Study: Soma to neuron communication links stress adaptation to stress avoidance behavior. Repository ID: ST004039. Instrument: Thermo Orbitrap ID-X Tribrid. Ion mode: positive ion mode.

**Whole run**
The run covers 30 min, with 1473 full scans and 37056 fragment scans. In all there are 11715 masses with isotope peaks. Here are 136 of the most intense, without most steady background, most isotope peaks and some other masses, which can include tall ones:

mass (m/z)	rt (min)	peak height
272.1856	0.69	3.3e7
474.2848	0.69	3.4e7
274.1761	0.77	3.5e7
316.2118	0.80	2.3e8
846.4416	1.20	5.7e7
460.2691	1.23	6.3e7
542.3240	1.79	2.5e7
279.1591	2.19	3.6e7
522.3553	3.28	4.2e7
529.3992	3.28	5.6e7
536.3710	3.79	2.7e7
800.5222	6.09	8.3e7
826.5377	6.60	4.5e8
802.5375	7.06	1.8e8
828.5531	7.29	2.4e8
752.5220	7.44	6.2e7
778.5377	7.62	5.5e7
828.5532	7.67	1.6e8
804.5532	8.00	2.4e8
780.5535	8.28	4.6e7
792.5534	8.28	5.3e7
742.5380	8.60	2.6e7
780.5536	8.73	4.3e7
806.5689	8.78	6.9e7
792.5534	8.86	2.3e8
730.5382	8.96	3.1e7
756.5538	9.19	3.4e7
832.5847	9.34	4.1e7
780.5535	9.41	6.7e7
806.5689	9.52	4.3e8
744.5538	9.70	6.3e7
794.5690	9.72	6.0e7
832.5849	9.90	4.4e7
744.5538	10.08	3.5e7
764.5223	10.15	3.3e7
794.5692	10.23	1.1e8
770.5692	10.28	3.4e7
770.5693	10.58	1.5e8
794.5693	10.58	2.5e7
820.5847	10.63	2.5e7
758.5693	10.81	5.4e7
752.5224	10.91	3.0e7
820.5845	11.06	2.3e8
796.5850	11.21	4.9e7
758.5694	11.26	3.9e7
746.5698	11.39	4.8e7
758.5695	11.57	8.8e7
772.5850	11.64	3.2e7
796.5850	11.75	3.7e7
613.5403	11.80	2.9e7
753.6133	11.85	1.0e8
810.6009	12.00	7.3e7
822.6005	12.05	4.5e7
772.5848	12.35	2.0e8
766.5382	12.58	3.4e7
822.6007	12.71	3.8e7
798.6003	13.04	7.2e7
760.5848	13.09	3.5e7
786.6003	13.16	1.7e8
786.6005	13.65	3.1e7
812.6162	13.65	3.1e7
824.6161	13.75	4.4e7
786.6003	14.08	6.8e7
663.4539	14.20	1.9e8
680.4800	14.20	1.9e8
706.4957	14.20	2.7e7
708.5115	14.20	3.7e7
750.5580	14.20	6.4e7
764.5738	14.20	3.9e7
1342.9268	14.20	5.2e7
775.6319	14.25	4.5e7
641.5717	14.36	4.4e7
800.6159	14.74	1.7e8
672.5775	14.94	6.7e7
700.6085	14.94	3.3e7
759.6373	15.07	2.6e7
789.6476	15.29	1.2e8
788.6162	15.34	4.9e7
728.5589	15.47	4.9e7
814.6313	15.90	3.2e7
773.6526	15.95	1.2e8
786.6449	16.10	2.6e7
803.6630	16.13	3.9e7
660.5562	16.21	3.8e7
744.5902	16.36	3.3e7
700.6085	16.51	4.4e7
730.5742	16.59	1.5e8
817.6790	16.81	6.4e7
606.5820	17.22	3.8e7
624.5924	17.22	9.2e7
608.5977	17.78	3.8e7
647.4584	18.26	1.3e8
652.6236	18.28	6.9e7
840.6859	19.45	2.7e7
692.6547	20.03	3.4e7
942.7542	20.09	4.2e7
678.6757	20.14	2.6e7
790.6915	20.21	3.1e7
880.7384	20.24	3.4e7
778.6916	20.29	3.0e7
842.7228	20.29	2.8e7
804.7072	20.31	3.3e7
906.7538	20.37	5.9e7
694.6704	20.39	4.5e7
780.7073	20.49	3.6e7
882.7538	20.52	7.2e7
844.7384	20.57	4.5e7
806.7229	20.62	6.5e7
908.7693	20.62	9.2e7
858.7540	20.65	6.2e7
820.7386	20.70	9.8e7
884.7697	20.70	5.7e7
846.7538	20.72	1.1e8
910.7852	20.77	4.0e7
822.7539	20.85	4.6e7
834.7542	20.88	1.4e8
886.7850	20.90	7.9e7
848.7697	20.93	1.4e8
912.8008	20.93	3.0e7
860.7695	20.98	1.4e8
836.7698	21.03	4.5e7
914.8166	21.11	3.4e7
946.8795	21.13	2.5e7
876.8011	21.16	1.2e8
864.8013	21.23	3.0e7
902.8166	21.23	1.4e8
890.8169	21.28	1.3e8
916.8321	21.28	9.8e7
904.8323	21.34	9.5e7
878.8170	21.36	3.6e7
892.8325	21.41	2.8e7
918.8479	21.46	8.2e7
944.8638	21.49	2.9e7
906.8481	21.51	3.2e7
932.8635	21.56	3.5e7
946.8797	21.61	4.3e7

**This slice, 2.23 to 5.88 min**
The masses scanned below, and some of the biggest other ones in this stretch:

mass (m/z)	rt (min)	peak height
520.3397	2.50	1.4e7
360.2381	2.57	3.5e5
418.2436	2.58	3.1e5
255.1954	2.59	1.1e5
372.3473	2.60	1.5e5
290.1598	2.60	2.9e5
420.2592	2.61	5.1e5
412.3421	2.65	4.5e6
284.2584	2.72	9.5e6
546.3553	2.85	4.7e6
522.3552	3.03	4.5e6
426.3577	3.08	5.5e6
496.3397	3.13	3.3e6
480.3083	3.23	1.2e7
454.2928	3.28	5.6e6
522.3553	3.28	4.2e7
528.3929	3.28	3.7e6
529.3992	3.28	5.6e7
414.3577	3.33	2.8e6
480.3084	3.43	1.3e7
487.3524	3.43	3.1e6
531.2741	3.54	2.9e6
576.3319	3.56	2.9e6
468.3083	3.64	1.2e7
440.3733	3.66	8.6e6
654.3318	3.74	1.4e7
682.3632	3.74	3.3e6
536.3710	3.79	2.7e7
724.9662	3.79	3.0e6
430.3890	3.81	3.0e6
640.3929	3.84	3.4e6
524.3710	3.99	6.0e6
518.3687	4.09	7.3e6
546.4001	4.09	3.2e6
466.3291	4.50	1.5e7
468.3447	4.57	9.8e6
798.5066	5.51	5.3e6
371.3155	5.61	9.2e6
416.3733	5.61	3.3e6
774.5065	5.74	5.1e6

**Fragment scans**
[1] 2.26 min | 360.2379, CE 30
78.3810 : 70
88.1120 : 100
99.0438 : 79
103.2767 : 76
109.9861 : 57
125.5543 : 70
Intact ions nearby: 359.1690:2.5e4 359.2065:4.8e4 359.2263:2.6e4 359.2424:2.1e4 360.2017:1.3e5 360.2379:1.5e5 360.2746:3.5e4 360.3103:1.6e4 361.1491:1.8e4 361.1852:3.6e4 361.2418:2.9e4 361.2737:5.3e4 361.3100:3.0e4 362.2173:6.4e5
Best ion formula, uncertain: C18H34NO6+. A better scan would help confirm this. The spectrum may be mixed.
Fragment ions:
  109.9861: C4NO3+
  99.0438: C5H7O2+
  88.1120: C5H14N+

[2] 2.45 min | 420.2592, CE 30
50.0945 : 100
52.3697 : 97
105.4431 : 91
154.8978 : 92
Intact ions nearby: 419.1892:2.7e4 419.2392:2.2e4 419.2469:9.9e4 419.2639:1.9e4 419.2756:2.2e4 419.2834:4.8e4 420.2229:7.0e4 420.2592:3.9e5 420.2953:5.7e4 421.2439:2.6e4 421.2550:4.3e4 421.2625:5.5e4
Best ion formula, uncertain: C20H38NO8+. A better scan would help confirm this. Much of the strong signal is not assigned to this ion.

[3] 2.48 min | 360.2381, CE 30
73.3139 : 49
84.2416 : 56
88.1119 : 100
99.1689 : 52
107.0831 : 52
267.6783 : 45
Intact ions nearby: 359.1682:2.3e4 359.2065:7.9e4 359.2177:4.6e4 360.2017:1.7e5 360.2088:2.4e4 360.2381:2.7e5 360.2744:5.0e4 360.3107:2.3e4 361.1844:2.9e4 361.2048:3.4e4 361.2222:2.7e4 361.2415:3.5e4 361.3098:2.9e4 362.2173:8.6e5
Best ion formula, uncertain: C18H34NO6+. A better scan would help confirm this. Much of the strong signal is not assigned to this ion. The spectrum may be mixed.

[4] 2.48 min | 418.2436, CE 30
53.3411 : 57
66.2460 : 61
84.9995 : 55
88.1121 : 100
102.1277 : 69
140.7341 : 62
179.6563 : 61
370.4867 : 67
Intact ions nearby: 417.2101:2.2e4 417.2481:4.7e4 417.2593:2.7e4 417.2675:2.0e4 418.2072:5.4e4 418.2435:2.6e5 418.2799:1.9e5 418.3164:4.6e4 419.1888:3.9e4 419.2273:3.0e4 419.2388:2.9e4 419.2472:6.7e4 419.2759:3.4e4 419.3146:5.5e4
Best ion formula, uncertain: C20H36NO8+. A better scan would help confirm this. Much of the strong signal is not assigned to this ion. The spectrum may be mixed.

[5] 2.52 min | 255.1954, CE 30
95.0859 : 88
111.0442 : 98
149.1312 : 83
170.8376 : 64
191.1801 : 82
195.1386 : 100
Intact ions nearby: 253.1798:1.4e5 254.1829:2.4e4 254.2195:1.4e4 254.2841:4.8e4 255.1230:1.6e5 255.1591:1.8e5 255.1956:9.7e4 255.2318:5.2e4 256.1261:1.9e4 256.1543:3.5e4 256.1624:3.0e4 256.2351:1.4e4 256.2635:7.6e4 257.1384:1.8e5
Ion formula C15H27O3+; adduct and structure open.
Fragment ions:
  195.1386: C12H19O2+ (C3H8O lost)
  191.1801: C14H23+ (CH2O2 + H2O lost)
  111.0442: C6H7O2+
  95.0859: C7H11+

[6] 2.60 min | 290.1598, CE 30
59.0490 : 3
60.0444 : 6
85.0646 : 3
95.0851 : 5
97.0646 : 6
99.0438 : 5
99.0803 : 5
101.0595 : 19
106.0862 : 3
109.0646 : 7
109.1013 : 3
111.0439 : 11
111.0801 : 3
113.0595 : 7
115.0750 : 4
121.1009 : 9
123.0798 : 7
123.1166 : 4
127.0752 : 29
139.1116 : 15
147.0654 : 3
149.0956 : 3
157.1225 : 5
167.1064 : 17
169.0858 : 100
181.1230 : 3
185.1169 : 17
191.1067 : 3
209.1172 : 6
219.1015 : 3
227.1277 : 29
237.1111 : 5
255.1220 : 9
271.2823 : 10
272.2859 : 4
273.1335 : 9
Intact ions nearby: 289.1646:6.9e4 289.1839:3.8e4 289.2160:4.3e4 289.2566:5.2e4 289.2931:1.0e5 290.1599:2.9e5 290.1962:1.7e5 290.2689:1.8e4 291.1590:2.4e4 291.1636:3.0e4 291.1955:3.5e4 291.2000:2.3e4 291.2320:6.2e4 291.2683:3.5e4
Ion formula C13H24NO6+; adduct and structure open.
Fragment ions:
  273.1335: C13H21O6+ (NH3 lost)
  255.1220: C13H19O5+ (H2O + NH3 lost)
  237.1111: C13H17O4+ (2 H2O + NH3 lost)
  227.1277: C12H19O4+ (CH5NO2 lost)
  209.1172: C12H17O3+
  185.1169: C10H17O3+
  169.0858: C9H13O3+
  167.1064: C10H15O2+
  157.1225: C9H17O2+
  139.1116: C9H15O+
  127.0752: C7H11O2+
  123.1166: C9H15+
  123.0798: C8H11O+
  121.1009: C9H13+
  115.0750: C6H11O2+
  113.0595: C6H9O2+
  111.0439: C6H7O2+
  109.0646: C7H9O+
  101.0595: C5H9O2+
  99.0803: C6H11O+
  99.0438: C5H7O2+
  97.0646: C6H9O+
  95.0851: C7H11+

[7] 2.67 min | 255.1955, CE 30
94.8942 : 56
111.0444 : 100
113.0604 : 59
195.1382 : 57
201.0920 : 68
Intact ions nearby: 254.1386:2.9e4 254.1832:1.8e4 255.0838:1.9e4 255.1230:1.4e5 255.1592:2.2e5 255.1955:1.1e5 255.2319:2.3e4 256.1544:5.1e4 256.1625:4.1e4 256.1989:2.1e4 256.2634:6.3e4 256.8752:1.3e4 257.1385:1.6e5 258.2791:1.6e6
Ion formula C15H27O3+; adduct and structure open.
Fragment ions:
  195.1382: C12H19O2+ (C3H8O lost)
  113.0604: C6H9O2+
  111.0444: C6H7O2+

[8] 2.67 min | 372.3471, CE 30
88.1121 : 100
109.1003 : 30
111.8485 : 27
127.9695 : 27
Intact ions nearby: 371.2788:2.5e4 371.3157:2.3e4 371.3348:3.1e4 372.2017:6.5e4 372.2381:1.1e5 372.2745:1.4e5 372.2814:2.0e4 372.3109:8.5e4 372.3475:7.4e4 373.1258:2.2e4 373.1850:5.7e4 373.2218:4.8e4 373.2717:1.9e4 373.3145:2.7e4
Ion formula C22H46NO3+; adduct and structure open.
Fragment ions:
  109.1003: C8H13+

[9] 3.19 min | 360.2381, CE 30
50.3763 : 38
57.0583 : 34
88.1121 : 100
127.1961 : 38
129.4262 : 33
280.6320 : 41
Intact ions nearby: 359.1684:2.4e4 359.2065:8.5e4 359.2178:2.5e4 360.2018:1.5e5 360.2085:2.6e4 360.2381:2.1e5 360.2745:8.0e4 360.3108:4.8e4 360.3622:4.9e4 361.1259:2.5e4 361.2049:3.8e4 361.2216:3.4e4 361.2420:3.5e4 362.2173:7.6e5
Ion formula C18H34NO6+; adduct and structure open. A better scan would help confirm this. The spectrum may be mixed.

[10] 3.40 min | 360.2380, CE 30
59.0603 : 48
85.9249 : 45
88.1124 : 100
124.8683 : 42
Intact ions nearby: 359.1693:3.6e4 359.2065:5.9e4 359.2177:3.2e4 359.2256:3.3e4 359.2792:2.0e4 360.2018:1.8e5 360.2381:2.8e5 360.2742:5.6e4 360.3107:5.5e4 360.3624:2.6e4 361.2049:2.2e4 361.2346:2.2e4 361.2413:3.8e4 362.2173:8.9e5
Best ion formula, uncertain: C18H34NO6+. A better scan would help confirm this. Much of the strong signal is not assigned to this ion. The spectrum may be mixed.

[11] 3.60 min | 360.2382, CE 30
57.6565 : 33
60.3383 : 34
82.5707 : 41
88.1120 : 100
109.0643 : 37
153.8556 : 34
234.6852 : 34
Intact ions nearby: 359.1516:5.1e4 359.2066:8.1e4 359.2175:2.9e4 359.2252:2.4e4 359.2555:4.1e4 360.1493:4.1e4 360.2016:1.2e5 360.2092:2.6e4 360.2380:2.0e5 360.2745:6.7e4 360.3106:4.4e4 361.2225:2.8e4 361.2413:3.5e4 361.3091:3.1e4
Best ion formula, uncertain: C18H34NO6+. A better scan would help confirm this. Much of the strong signal is not assigned to this ion. The spectrum may be mixed.

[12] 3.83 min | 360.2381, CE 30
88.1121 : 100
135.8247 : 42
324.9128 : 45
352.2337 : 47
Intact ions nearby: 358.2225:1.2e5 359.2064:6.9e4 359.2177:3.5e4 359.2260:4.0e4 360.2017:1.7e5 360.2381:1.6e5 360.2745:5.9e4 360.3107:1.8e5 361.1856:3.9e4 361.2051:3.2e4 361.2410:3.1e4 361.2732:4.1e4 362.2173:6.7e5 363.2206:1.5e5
Best ion formula, uncertain: C18H34NO6+. A better scan would help confirm this. Much of the strong signal is not assigned to this ion. The spectrum may be mixed.

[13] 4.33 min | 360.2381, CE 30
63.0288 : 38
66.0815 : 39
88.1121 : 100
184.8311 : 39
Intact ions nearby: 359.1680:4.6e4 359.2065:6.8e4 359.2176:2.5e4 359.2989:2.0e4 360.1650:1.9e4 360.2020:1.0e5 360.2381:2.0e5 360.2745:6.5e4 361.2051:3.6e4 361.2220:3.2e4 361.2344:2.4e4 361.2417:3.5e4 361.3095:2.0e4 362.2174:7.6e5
Best ion formula, uncertain: C18H34NO6+. A better scan would help confirm this. Much of the strong signal is not assigned to this ion. The spectrum may be mixed.

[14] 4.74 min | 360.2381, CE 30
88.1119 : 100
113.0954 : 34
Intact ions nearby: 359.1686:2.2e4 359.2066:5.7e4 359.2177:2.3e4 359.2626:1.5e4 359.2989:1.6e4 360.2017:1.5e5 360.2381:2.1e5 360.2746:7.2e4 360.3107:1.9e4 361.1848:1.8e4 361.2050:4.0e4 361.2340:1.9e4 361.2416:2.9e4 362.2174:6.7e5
Best ion formula, uncertain: C18H34NO6+. A better scan would help confirm this. The spectrum may be mixed.
Fragment ions:
  113.0954: C7H13O+
  88.1119: C5H14N+

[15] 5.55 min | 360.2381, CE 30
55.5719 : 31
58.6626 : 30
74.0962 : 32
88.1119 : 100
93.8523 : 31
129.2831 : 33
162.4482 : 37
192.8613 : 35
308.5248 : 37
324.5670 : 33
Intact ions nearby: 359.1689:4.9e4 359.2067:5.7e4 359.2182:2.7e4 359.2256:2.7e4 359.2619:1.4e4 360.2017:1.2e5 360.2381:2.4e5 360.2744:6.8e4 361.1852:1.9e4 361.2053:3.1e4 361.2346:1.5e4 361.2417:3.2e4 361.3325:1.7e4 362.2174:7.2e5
Ion formula C18H34NO6+; adduct and structure open. This ion alone may not settle the call. Much of the strong signal is not assigned to this ion.

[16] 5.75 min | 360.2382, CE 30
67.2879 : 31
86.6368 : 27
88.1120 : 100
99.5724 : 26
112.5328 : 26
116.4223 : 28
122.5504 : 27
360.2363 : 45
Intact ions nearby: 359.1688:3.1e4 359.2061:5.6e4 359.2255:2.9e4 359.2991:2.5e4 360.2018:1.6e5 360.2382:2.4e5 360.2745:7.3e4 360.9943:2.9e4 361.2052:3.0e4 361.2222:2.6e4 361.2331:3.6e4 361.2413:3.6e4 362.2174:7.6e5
Best ion formula, uncertain: C18H34NO6+. A better scan would help confirm this. Much of the strong signal is not assigned to this ion. The spectrum may be mixed.

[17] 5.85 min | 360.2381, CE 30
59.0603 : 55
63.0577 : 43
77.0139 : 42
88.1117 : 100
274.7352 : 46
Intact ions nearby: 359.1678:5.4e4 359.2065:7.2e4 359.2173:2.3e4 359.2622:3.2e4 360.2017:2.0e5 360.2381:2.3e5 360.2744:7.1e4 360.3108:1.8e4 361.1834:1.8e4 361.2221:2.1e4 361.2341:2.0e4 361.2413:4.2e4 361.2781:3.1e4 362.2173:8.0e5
Best ion formula, uncertain: C18H34NO6+. A better scan would help confirm this. Much of the strong signal is not assigned to this ion. The spectrum may be mixed.

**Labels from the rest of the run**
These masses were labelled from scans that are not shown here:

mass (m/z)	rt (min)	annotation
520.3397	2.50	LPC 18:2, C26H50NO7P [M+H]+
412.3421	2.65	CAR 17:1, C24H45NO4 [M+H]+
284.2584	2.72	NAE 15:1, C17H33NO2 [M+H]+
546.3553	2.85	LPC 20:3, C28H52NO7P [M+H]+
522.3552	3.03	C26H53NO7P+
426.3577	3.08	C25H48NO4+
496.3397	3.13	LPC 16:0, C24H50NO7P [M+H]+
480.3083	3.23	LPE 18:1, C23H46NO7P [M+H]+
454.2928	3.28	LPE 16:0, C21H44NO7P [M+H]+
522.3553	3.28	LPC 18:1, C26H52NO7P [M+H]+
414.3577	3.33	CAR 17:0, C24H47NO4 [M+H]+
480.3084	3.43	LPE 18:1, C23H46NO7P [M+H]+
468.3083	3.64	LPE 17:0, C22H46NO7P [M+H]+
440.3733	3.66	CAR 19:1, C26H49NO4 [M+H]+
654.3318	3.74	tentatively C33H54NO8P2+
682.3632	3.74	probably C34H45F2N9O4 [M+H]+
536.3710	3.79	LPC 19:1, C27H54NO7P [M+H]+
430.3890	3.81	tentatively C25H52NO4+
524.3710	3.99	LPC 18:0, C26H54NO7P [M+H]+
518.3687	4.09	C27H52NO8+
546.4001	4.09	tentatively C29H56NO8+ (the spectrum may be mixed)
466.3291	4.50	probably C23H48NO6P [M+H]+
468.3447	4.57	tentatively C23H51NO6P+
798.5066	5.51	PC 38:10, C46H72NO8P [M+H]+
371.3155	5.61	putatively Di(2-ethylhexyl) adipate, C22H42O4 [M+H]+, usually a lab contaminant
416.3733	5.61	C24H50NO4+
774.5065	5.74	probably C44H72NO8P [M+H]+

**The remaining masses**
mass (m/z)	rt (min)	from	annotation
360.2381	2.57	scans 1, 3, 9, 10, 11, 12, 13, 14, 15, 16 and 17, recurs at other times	tentatively C18H34NO6+ (the spectrum may be mixed) (perhaps background, or a peak's tail)
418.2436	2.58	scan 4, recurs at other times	tentatively C20H36NO8+ (the spectrum may be mixed) (perhaps background, or a peak's tail)
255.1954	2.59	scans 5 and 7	C15H27O3+
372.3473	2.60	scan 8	C22H46NO3+
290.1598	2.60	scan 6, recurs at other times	C13H24NO6+ (perhaps background, or a peak's tail)
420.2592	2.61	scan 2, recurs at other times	tentatively C20H38NO8+ (the spectrum may be mixed) (perhaps background, or a peak's tail)
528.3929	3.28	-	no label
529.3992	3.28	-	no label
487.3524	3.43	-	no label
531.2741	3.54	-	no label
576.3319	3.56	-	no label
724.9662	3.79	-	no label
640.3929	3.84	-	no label